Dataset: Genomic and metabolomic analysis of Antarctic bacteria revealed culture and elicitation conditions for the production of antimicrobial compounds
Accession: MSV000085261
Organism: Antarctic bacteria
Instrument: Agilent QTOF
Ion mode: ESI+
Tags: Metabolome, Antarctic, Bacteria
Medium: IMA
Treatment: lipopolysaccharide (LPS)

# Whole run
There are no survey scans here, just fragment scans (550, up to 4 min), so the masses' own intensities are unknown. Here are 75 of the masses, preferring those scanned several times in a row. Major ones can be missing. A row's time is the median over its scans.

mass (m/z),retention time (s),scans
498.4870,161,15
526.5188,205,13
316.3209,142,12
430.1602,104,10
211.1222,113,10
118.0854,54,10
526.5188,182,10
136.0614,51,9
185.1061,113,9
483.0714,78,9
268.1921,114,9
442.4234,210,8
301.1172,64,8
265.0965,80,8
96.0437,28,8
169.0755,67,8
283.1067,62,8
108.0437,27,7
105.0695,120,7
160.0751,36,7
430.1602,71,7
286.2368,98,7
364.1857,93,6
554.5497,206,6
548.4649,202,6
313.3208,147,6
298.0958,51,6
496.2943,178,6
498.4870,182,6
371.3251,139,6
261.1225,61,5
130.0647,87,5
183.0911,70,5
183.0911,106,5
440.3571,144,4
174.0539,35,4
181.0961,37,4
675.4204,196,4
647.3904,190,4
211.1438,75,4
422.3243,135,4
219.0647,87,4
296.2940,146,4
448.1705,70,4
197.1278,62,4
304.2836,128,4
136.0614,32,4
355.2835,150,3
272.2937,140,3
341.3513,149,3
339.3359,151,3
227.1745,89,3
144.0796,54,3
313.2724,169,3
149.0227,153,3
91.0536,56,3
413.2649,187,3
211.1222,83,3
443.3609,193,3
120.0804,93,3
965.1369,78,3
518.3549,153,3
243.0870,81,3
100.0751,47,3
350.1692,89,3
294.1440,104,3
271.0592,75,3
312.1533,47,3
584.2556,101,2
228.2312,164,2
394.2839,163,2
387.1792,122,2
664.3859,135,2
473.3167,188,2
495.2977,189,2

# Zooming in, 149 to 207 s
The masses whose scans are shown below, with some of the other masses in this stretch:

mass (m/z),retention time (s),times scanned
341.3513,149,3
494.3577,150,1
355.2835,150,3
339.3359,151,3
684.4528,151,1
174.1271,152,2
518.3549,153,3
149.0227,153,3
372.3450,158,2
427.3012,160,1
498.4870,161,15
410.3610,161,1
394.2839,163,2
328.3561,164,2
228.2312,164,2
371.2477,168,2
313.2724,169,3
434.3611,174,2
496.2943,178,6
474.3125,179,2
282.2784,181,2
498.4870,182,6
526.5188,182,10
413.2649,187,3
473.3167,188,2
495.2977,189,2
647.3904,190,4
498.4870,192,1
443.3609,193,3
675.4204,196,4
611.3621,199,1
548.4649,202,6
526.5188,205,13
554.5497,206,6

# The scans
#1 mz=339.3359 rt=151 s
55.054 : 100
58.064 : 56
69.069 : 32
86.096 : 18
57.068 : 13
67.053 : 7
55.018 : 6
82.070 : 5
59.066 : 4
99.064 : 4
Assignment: Tentative composition C21H43N2O+. Estimated probability 0.71.
Assigned peaks:
  55.018 C3H3O+
  55.054 C4H7+
  58.064 C3H8N+
  67.053 C5H7+
  69.069 C5H9+
  86.096 C5H12N+

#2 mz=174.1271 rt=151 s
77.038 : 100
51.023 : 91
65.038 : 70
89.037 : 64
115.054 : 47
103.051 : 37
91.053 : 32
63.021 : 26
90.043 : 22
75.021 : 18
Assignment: The ion is C12H16N+. Estimated probability 1.00.
Assigned peaks:
  51.023 C4H3+
  63.021 C5H3+
  65.038 C5H5+
  77.038 C6H5+ loss of C6H11N
  89.037 C7H5+ loss of C5H11N
  91.053 C7H7+ loss of C5H9N
  115.054 C9H7+ loss of C3H9N

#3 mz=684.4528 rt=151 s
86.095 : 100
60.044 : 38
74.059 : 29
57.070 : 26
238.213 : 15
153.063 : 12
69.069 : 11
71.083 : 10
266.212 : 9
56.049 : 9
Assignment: The ion is C34H62N5O9+. Estimated probability 0.97.
Assigned peaks:
  56.049 C3H6N+
  57.070 C4H9+
  60.044 C2H6NO+
  69.069 C5H9+
  86.095 C5H12N+
  266.212 C16H28NO2+

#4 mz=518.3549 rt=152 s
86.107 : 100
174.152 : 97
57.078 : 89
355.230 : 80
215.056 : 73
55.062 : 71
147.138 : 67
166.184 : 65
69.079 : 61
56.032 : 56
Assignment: Low-mass fragments fit 147.138 C8H19O2+. No confident formula. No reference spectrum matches.

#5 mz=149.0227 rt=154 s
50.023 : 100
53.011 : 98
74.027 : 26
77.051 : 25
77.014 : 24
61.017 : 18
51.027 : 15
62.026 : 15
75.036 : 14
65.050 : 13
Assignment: Tentative composition C8H5O3+. Some main peaks are unassigned, so the spectrum may be mixed.

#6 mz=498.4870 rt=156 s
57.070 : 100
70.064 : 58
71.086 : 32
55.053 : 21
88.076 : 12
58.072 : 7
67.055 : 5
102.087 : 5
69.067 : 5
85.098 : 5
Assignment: The ion is C31H64NO3+. Estimated probability 0.93.
Assigned peaks:
  55.053 C4H7+
  57.070 C4H9+
  67.055 C5H7+
  71.086 C5H11+

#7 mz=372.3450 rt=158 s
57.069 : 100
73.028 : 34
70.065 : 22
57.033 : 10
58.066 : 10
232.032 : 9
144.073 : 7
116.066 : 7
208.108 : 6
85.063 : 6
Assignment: The ion is C22H46NO3+. Estimated probability 0.99. Likely class: Fatty Acyls.
Assigned peaks:
  57.033 C3H5O+
  57.069 C4H9+
  58.066 C3H8N+
  70.065 C4H8N+
  73.028 C3H5O2+

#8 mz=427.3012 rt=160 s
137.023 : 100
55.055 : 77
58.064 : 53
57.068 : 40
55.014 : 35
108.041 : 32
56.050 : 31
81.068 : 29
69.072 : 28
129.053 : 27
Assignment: Low-mass fragments fit 58.064 C3H8N+, 56.050 C3H6N+, 55.055 C4H7+. No confident formula. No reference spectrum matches.

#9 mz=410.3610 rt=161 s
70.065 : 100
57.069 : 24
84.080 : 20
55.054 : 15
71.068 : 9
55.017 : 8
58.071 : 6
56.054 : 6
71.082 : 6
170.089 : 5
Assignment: C25H48NO3+; most likely C25H47NO3 as [M+H]+. No structure assigned. Estimated probability 0.84. Likely class: Carboxylic acids and derivatives.
Assigned peaks:
  55.017 C3H3O+
  55.054 C4H7+
  57.069 C4H9+
  70.065 C4H8N+
  84.080 C5H10N+

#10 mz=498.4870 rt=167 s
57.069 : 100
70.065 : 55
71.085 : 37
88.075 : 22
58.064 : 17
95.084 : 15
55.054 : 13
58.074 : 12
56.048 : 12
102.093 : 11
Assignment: The ion is C31H64NO3+. Estimated probability 0.93.
Assigned peaks:
  55.054 C4H7+
  57.069 C4H9+
  71.085 C5H11+
  95.084 C7H11+

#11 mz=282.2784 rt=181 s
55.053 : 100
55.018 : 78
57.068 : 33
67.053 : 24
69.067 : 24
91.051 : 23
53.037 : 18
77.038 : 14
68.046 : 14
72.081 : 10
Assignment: The ion is C18H36NO+. Estimated probability 1.00. Likely class: Fatty Acyls.
Assigned peaks:
  53.037 C4H5+
  55.018 C3H3O+
  55.053 C4H7+
  57.068 C4H9+
  67.053 C5H7+
  72.081 C4H10N+
  77.038 C6H5+

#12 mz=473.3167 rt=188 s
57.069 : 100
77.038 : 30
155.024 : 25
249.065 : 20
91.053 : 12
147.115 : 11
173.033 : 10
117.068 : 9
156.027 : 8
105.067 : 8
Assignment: The ion is C29H46O3P+. Estimated probability 0.98. Likely class: Benzene and substituted derivatives.
Assigned peaks:
  57.069 C4H9+
  77.038 C6H5+
  91.053 C7H7+
  117.068 C9H9+
  249.065 C13H14O3P+

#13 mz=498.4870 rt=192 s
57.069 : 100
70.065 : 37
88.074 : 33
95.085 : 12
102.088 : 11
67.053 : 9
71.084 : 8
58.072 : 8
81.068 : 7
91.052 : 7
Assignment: The ion is C31H64NO3+. Estimated probability 0.93.
Assigned peaks:
  57.069 C4H9+
  67.053 C5H7+
  71.084 C5H11+
  81.068 C6H9+
  91.052 C7H7+
  95.085 C7H11+

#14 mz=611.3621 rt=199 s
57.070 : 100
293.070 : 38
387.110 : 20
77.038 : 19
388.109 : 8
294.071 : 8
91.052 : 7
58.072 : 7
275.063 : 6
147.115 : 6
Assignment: C40H52O3P+; most likely C40H51O3P as [M+H]+. No structure assigned. Estimated probability 0.97. Likely class: Benzene and substituted derivatives.
Assigned peaks:
  57.070 C4H9+
  77.038 C6H5+
  147.115 C11H15+
  387.110 C24H20O3P+
Structure candidates for C40H51O3P [M+H]+, most likely first:
  CC(C)(C)c1ccc(OP(=O)(Oc2ccc(C(C)(C)C)cc2C(C)(C)C)c2ccc(-c3ccccc3)cc2)c(C(C)(C)C)c1 7%
  CC(C)(C)c1ccc(OP(Oc2ccccc2-c2ccccc2)Oc2ccc(C(C)(C)C)cc2C(C)(C)C)c(C(C)(C)C)c1 (in silico) 5%
  CC(C)(C)c1ccc(OP(Oc2ccc(-c3ccccc3)cc2)Oc2ccc(C(C)(C)C)cc2C(C)(C)C)c(C(C)(C)C)c1 (in silico) 3%
  other 85%

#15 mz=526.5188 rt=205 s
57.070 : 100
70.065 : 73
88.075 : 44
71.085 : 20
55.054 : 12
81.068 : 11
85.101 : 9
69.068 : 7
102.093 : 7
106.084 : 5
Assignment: The ion is C33H68NO3+. Estimated probability 0.96.
Assigned peaks:
  55.054 C4H7+
  57.070 C4H9+
  69.068 C5H9+
  71.085 C5H11+
  81.068 C6H9+
  85.101 C6H13+

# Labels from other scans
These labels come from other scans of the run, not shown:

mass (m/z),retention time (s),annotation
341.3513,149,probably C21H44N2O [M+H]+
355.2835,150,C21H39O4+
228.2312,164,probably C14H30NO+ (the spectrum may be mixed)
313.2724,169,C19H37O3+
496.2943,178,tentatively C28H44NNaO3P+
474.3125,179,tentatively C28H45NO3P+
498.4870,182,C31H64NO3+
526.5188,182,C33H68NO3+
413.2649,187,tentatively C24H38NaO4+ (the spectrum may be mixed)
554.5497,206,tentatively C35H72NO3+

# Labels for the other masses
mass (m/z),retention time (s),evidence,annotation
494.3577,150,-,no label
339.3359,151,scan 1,tentatively C21H43N2O+
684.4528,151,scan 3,C34H62N5O9+
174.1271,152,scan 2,C12H16N+
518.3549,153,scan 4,no label
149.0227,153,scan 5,tentatively C8H5O3+ (the spectrum may be mixed)
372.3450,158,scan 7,C22H46NO3+
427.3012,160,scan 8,no label
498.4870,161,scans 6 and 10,C31H64NO3+
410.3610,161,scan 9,probably C25H47NO3 [M+H]+
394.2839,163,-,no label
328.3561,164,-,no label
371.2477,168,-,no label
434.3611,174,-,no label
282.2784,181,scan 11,C18H36NO+
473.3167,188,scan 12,C29H46O3P+
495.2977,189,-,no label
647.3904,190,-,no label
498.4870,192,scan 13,C31H64NO3+
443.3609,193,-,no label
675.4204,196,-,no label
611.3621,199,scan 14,probably C40H51O3P [M+H]+
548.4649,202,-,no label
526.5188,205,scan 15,C33H68NO3+